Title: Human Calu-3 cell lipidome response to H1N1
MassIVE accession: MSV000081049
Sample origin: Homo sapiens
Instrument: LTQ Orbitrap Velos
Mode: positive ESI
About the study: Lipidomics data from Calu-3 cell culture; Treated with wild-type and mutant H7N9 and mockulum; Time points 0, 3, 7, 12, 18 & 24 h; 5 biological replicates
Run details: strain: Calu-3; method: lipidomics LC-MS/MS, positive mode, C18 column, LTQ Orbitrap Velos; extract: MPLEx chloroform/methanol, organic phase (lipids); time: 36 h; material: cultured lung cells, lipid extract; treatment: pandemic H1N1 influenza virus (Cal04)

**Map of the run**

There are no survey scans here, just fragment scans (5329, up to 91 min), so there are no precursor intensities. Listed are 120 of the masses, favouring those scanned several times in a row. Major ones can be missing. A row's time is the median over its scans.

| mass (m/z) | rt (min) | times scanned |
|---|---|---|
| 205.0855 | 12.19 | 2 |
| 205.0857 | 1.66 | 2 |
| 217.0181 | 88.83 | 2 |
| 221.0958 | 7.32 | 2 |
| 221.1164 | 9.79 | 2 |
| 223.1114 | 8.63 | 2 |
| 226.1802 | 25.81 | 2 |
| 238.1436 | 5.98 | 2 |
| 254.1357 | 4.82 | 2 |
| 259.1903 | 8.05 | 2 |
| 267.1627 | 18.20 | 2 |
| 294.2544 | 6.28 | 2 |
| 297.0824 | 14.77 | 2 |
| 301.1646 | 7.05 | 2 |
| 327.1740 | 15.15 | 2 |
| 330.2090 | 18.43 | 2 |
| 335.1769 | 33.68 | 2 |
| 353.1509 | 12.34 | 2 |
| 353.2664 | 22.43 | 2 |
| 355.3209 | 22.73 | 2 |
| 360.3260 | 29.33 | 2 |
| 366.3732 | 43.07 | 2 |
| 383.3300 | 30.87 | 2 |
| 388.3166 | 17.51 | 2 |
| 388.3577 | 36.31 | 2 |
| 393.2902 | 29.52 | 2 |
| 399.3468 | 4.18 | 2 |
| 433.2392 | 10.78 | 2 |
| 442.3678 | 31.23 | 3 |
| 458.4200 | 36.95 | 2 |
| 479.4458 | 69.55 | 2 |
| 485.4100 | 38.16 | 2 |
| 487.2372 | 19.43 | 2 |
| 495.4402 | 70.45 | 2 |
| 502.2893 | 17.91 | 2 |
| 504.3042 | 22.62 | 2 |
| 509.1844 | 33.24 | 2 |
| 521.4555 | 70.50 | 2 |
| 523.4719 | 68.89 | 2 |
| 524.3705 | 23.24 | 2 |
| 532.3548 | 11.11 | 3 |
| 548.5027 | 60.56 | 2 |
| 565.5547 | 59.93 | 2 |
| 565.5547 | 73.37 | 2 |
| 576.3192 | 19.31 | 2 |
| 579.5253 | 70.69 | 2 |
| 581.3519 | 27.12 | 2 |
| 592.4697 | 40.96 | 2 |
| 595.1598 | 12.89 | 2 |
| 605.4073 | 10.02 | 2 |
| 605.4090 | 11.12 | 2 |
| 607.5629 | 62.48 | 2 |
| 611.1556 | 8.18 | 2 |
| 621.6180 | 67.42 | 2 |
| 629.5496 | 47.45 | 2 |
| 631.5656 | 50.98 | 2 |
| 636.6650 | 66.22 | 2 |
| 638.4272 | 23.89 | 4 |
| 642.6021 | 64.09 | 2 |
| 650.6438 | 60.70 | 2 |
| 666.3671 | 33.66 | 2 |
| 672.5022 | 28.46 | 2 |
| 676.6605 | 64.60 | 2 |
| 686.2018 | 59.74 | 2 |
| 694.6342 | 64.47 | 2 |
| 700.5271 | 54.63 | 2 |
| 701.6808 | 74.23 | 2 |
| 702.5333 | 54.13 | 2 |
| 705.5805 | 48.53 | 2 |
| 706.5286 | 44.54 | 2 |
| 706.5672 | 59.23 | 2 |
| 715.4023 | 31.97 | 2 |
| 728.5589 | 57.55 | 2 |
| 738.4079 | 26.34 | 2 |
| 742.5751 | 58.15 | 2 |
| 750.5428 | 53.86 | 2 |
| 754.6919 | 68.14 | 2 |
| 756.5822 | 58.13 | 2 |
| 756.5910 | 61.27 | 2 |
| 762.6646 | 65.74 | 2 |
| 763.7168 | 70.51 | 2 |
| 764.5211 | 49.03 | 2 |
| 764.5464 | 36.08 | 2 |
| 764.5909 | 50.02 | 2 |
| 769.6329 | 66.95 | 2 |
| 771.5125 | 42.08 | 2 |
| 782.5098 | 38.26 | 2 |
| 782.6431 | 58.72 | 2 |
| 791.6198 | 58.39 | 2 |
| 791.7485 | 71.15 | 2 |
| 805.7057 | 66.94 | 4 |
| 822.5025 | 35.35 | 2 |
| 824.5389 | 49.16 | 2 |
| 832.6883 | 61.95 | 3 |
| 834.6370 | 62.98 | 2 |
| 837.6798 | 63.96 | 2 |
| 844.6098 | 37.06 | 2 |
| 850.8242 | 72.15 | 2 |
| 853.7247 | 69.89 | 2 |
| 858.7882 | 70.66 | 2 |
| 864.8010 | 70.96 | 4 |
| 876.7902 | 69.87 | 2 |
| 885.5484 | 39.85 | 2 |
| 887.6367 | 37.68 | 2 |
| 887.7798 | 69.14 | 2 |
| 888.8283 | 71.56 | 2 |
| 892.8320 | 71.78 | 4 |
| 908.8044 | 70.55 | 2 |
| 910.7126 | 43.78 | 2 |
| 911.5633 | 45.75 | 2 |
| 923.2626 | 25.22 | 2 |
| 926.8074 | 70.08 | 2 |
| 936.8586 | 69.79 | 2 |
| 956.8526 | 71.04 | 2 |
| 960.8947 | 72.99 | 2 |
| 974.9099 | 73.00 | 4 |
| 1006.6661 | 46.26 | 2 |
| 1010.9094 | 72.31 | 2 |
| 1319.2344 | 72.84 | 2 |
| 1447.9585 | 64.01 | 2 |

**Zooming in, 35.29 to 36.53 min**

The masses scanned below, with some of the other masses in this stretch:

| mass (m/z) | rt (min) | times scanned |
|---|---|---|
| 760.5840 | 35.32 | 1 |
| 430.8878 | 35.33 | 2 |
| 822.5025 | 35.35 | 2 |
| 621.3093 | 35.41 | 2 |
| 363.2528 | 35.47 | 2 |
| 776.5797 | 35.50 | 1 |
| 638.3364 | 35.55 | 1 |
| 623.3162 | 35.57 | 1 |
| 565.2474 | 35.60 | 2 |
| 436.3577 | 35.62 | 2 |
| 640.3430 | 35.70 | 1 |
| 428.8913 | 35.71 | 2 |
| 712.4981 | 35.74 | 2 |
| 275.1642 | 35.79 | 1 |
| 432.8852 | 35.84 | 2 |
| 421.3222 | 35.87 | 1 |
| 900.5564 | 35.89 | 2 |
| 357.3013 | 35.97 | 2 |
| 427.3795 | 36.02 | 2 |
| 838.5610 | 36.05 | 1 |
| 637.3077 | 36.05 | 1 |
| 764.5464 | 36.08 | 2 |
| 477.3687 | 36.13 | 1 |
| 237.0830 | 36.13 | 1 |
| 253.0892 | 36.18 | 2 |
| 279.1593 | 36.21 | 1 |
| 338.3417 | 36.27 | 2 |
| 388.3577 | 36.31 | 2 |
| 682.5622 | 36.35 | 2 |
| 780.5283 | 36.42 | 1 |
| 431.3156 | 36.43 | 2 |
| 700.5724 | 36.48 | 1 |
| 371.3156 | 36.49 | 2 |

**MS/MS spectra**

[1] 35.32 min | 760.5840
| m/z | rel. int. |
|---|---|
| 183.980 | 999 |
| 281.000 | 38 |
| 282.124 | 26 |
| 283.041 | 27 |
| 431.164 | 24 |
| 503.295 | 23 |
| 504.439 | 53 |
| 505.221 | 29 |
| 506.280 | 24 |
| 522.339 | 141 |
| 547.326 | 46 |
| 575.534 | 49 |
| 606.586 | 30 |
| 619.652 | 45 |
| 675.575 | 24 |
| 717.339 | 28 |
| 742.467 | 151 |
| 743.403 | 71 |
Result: Tentatively the lipid PC 34:1 (C42H82NO8P, [M+H]+). (p = 0.64).
Peak formulas, by exact mass:
- 504.439 = C32H58NO3+

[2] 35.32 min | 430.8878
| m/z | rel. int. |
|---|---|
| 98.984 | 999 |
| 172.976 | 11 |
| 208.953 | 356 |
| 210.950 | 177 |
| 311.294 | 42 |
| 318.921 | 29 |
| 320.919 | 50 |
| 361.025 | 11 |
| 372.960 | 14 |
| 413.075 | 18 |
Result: Reads as inorganic or metal-containing ion. (p = 0.80)

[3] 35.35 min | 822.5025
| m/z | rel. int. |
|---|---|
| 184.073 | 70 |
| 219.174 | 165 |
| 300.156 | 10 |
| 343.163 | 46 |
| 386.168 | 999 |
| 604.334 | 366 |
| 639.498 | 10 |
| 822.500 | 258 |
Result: Ion formula probably C48H69N3NaO7+. (p = 0.66). Likely class: Benzene and substituted derivatives.
Peak formulas, by exact mass:
- 822.500 = C48H69N3NaO7+ (precursor)
- 604.334 = C33H47N3NaO6+
- 386.168 = C18H25N3NaO5+
- 343.163 = C17H24N2NaO4+
- 219.174 = C15H23O+
Chance of each structure for C48H69N3O7 [M+Na]+:
- 0.06 CC(C)(C)c1cc(Cn2c(=O)n(Cc3cc(C(C)(C)C)c(O)c(C(C)(C)C)c3)c(=O)n(Cc3cc(C(C)(C)C)c(O)c(C(C)(C)CO)c3)c2=O)cc(C(C)(C)C)c1O (in silico)
- 0.05 CC(C)(C)c1cc(Cn2c(=O)n(Cc3cc(C(C)(C)C)c(O)c(C(C)(C)C)c3)c(=O)n(Cc3cc(C(C)(C)C)c(O)c(C(C)(C)C)c3O)c2=O)cc(C(C)(C)C)c1O (in silico)
- 0.04 CC(C)(C)c1cc(Cn2c(=O)n(Cc3cc(C(C)(C)C)c(O)c(C(C)(C)C)c3)c(=O)n(C(O)c3cc(C(C)(C)C)c(O)c(C(C)(C)C)c3)c2=O)cc(C(C)(C)C)c1O (in silico)
- 0.85 other

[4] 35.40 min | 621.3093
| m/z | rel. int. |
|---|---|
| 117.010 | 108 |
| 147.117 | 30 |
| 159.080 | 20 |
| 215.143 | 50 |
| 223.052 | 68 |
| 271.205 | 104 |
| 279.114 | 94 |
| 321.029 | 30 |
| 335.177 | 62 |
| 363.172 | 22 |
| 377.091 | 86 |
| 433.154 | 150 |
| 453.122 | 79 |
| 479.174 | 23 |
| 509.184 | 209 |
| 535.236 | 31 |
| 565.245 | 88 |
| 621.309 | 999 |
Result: [M+H]+ of C33H50O7P2; best candidate, uncertain: CC(C)(C)c1ccc(OP2OCC3(CO2)COP(=O)(Oc2ccc(C(C)(C)C)cc2C(C)(C)C)OC3)c(C(C)(C)C)c1. (p = 0.55).
Peak formulas, by exact mass:
- 621.309 = C33H51O7P2+ (precursor)
- 565.245 = C29H43O7P2+
- 535.236 = C28H41O6P2+
- 509.184 = C25H35O7P2+
- 479.174 = C24H33O6P2+
- 453.122 = C21H27O7P2+
- 433.154 = C19H31O7P2+
- 377.091 = C15H23O7P2+
- 363.172 = C20H28O4P+
- 335.177 = C19H28O3P+
- 321.029 = C11H15O7P2+
- 279.114 = C15H20O3P+
- 271.205 = C19H27O+
- 223.052 = C11H12O3P+
- 215.143 = C15H19O+
- 159.080 = C11H11O+
- 147.117 = C11H15+
Chance of each structure for C33H50O7P2 [M+H]+:
- 0.55 CC(C)(C)c1ccc(OP2OCC3(CO2)COP(=O)(Oc2ccc(C(C)(C)C)cc2C(C)(C)C)OC3)c(C(C)(C)C)c1
- 0.45 other

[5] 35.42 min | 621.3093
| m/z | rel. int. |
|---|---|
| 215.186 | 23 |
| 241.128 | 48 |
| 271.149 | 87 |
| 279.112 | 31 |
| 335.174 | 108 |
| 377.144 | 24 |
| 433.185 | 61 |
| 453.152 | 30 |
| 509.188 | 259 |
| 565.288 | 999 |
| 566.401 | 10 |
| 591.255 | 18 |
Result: Ion formula C33H51O7P2+; adduct and structure open. This scan alone may not settle the call.

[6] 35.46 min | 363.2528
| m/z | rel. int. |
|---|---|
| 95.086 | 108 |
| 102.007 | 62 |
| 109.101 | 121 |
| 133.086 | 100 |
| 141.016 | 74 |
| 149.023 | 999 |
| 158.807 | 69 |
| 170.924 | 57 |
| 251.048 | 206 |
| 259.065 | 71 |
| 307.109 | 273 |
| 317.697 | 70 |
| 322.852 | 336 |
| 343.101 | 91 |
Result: By mass alone: 133.086 C6H13O3+, 109.101 C8H13+, 95.086 C7H11+.

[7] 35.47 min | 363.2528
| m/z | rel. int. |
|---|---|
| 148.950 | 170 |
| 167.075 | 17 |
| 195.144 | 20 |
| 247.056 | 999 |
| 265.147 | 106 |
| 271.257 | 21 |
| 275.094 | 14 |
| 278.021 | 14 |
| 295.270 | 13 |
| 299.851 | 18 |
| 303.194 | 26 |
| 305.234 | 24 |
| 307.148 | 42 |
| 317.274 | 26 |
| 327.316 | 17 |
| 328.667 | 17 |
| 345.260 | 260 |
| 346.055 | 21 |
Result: Ion formula C22H35O4+; adduct and structure open. This scan alone may not settle the call. Much of the strong signal is not assigned to this ion.

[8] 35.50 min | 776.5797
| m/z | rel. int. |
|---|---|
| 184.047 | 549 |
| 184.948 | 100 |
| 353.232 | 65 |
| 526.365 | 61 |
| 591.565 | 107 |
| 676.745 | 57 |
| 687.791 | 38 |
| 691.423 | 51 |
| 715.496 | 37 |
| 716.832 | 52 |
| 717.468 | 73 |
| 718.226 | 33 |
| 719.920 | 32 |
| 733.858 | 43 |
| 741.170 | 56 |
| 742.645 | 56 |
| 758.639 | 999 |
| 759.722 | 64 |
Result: Ion formula probably C42H83NO9P+.

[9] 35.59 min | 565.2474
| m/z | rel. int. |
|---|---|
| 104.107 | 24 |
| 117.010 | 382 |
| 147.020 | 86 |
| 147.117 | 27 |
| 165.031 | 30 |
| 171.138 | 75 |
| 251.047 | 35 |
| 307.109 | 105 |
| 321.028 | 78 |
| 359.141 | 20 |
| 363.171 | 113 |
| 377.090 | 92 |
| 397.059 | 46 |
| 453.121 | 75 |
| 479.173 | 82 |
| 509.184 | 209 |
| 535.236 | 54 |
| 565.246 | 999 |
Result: Precursor loses CH2O to 535.236, C4H8 to 509.184. By mass alone: 147.117 C11H15+, 104.107 C5H14NO+.

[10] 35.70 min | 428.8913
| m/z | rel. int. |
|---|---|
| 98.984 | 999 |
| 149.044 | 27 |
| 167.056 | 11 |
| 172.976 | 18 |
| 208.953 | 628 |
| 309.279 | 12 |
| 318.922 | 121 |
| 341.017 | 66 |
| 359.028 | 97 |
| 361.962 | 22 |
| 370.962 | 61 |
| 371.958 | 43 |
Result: [M+H]+ of C9H15Cl6O4P; probably Tris(1,3-dichloro-2-propyl) phosphate, O=P(OC(CCl)CCl)(OC(CCl)CCl)OC(CCl)CCl or a near isomer. (p = 0.77). Likely class: Organic phosphoric acids and derivatives.
Peak formulas, by exact mass:
- 208.953 = C3H8Cl2O4P+
Chance of each structure for C9H15Cl6O4P [M+H]+:
- 0.40 Tris(1,3-dichloro-2-propyl) phosphate, O=P(OC(CCl)CCl)(OC(CCl)CCl)OC(CCl)CCl
- 0.60 other

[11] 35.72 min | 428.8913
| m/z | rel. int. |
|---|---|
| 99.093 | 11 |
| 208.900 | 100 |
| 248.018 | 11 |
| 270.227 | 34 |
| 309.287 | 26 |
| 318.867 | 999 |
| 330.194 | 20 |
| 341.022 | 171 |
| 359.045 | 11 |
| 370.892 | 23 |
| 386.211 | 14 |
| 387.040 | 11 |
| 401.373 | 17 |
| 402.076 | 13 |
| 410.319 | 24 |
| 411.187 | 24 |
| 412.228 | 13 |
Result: Reads as inorganic or metal-containing ion. (p = 0.80)

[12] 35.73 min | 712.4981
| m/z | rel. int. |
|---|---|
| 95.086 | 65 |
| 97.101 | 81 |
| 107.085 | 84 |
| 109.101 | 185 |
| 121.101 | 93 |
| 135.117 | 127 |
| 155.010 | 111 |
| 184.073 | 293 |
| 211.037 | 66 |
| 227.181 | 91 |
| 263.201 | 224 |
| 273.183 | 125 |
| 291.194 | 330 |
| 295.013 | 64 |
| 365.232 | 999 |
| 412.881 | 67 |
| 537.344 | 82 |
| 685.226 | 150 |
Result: By mass alone: 135.117 C10H15+, 121.101 C9H13+, 109.101 C8H13+, 107.085 C8H11+, 97.101 C7H13+, 95.086 C7H11+.

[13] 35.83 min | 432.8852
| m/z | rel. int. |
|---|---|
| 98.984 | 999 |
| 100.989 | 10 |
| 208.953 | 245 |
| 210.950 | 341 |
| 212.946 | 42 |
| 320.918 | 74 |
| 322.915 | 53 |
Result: Reads as inorganic or metal-containing ion. (p = 0.80)

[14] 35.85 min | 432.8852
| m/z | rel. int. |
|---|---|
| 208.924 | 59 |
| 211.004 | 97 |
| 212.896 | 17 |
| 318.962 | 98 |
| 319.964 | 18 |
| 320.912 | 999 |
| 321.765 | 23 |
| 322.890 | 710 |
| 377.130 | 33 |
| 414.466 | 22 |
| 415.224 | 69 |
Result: Reads as inorganic or metal-containing ion. This scan alone may not settle the call. (p = 0.78)

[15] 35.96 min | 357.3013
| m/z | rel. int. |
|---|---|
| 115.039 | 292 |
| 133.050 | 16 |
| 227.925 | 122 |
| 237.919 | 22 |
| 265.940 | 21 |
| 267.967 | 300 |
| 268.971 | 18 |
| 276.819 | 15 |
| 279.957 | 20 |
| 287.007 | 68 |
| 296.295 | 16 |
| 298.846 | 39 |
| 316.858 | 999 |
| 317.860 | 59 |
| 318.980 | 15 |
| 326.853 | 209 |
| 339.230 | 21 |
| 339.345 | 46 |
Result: Ion formula probably C21H41O4+. Much of the strong signal is not assigned to this ion.

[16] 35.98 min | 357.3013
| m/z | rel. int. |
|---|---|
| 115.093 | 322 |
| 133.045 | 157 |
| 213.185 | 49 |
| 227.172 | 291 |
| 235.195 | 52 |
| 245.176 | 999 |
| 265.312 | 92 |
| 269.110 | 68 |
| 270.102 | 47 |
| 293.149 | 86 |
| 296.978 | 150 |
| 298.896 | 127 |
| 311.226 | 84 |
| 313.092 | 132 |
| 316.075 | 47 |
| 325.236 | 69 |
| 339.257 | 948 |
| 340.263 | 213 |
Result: Ion formula probably C21H41O4+. This scan alone may not settle the call.

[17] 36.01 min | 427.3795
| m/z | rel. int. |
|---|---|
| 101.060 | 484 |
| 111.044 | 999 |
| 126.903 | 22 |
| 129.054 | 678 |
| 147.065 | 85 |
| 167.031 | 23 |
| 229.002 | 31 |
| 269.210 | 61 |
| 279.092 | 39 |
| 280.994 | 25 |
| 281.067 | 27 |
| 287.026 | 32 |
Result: C26H51O4+; most likely C26H50O4 as [M+H]+. No structure assigned. (p = 0.99). Likely class: Fatty Acyls.
Peak formulas, by exact mass:
- 269.210 = C16H29O3+
- 147.065 = C6H11O4+
- 129.054 = C6H9O3+
- 111.044 = C6H7O2+
- 101.060 = C5H9O2+
Chance of each structure for C26H50O4 [M+H]+:
- 0.21 bis(8-methylnonyl) hexanedioate, CC(C)CCCCCCCOC(=O)CCCCC(=O)OCCCCCCCC(C)C
- 0.08 didecyl hexanedioate, CCCCCCCCCCOC(=O)CCCCC(=O)OCCCCCCCCCC
- 0.03 bis(5-methyl-2-propan-2-ylhexyl) hexanedioate, CC(C)CCC(COC(=O)CCCCC(=O)OCC(CCC(C)C)C(C)C)C(C)C
- 0.68 other

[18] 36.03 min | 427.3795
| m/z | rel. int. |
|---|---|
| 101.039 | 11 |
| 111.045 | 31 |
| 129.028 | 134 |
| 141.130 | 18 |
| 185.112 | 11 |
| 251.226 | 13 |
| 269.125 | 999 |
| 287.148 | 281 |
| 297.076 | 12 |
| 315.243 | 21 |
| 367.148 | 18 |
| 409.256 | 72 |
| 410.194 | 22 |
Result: Ion formula C26H51O4+; adduct and structure open. This scan alone may not settle the call. Much of the strong signal is not assigned to this ion.

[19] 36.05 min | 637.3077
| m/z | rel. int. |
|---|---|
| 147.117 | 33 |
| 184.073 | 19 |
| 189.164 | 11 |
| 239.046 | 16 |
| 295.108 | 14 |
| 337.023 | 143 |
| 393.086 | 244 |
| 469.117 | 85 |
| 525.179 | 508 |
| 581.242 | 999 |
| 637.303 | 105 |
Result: Formula candidates: C29H49O15+, score 0.67. The first would be C29H48O15 as [M+H]+. Under C29H49O15+: fragments: 581.242 C25H41O15+, 525.179 C21H33O15+, 469.117 C17H25O15+, 393.086 C11H21O15+.

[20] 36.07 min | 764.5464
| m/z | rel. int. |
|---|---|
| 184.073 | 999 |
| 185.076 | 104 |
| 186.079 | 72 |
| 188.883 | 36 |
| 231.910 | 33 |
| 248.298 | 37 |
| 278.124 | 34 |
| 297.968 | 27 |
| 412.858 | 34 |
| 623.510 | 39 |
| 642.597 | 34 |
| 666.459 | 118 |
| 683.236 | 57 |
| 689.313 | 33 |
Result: Tentatively the lipid PS 34:0 (C40H78NO10P, [M+H]+). This scan alone may not settle the call. (p = 0.65).
Peak formulas, by exact mass:
- 666.459 = C38H67O7P+•
- 184.073 = C5H15NO4P+

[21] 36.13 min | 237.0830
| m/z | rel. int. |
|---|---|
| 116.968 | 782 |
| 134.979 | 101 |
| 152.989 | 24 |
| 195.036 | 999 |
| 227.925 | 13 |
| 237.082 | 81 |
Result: Reads as inorganic or metal-containing ion. (p = 0.93)

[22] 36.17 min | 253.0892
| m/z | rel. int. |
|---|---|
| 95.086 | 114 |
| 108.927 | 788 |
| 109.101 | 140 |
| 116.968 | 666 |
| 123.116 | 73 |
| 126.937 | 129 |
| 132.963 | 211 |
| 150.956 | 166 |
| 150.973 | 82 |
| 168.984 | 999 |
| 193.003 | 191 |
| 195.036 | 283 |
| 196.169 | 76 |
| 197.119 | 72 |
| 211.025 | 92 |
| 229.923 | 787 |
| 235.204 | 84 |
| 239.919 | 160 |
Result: By mass alone: 123.116 C9H15+, 109.101 C8H13+, 95.086 C7H11+.

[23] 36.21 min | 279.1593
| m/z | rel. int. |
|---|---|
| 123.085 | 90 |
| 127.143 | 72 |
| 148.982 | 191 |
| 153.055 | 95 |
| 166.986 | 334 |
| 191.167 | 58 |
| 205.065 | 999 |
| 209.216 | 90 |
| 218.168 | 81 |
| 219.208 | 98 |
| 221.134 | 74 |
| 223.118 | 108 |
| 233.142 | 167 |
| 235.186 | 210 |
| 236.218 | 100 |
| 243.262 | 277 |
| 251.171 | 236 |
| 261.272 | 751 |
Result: Ion formula C16H23O4+; adduct and structure open. This scan alone may not settle the call. Much of the strong signal is not assigned to this ion.

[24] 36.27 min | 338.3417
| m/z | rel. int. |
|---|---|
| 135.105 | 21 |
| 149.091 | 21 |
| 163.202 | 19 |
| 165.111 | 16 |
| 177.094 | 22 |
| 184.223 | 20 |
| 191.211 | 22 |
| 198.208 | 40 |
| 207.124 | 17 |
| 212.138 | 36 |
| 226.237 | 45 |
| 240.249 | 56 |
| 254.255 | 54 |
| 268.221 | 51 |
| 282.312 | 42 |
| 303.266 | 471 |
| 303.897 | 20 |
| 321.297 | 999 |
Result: Ion formula C22H44NO+; adduct and structure open. This scan alone may not settle the call. Much of the strong signal is not assigned to this ion.

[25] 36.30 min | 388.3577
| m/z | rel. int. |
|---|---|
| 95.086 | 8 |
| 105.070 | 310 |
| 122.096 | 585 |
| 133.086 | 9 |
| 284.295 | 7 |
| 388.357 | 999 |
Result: Tentatively N-(2-phenylethyl)octadecanamide, CCCCCCCCCCCCCCCCCC(=O)NCCc1ccccc1 or a related isomer (C26H45NO, [M+H]+). This structure is predicted, not taken from a compound database. (p = 0.68). Likely class: Fatty Acyls.
Peak formulas, by exact mass:
- 388.357 = C26H46NO+ (precursor)
- 122.096 = C8H12N+
- 105.070 = C8H9+

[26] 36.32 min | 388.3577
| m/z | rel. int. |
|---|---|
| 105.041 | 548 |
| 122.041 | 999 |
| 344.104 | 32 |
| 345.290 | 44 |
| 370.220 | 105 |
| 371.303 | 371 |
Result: Ion formula C26H46NO+; adduct and structure open. This scan alone may not settle the call.

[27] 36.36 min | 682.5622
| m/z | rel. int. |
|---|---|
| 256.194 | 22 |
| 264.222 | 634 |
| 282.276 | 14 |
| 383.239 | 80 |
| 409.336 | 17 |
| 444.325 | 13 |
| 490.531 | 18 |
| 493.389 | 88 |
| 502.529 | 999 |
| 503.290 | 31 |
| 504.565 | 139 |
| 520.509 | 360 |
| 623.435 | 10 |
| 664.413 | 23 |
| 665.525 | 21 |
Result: Ion formula probably C40H76NO7+.

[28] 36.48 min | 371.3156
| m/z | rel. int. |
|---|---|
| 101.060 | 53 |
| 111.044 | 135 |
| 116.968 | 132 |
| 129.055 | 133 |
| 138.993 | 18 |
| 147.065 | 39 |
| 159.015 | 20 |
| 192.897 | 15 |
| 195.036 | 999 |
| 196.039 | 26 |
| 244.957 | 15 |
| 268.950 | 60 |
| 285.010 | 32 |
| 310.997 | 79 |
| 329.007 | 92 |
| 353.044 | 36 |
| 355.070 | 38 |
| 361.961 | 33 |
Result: Ion formula C22H43O4+; adduct and structure open. Much of the strong signal is not assigned to this ion.

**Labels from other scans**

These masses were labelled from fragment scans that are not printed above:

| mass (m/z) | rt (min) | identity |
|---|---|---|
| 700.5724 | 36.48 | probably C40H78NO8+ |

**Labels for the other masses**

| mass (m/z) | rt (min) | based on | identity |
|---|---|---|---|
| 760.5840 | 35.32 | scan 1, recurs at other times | tentatively PC 34:1, C42H82NO8P [M+H]+ (perhaps background, or a peak's tail) |
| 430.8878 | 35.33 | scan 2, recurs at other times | probably an inorganic or metal-containing ion (perhaps background, or a peak's tail) |
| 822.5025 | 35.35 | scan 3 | tentatively C48H69N3NaO7+ |
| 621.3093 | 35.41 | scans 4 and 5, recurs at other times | tentatively CC(C)(C)c1ccc(OP2OCC3(CO2)COP(=O)(Oc2ccc(C(C)(C)C)cc2C(C)(C)C)OC3)c(C(C)(C)C)c1, C33H50O7P2 [M+H]+, usually a lab contaminant (perhaps background, or a peak's tail) |
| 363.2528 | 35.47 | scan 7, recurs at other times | probably C22H35O4+ (the spectrum may be mixed) (perhaps background, or a peak's tail) |
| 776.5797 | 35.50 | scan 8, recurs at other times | tentatively C42H83NO9P+ (perhaps background, or a peak's tail) |
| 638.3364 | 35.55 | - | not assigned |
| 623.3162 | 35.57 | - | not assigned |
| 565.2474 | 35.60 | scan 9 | not assigned |
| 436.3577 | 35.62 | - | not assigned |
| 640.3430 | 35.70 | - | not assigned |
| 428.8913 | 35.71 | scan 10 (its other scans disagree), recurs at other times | likely Tris(1,3-dichloro-2-propyl) phosphate or an isomer, C9H15Cl6O4P [M+H]+, usually a lab contaminant (perhaps background, or a peak's tail) |
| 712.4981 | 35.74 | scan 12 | not assigned |
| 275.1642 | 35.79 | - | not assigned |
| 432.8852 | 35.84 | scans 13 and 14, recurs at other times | probably an inorganic or metal-containing ion (perhaps background, or a peak's tail) |
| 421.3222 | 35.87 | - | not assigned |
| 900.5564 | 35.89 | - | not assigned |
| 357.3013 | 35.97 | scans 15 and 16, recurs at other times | tentatively C21H41O4+ (the spectrum may be mixed) (perhaps background, or a peak's tail) |
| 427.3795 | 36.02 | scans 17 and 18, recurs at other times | probably C26H50O4 [M+H]+ (perhaps background, or a peak's tail) |
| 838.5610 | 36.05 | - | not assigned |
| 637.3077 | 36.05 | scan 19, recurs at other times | not assigned (perhaps background, or a peak's tail) |
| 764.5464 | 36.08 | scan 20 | tentatively PS 34:0, C40H78NO10P [M+H]+ |
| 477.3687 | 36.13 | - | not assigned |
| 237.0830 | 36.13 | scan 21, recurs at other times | probably an inorganic or metal-containing ion (perhaps background, or a peak's tail) |
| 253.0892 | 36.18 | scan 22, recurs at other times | not assigned (perhaps background, or a peak's tail) |
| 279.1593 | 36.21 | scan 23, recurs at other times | probably C16H23O4+ (the spectrum may be mixed) (perhaps background, or a peak's tail) |
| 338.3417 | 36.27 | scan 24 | probably C22H44NO+ (the spectrum may be mixed) |
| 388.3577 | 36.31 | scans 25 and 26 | tentatively N-(2-phenylethyl)octadecanamide or an isomer, C26H45NO [M+H]+ |
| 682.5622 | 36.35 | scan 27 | tentatively C40H76NO7+ |
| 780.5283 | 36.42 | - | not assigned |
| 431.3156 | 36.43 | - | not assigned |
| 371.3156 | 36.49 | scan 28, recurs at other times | probably C22H43O4+ (the spectrum may be mixed) (perhaps background, or a peak's tail) |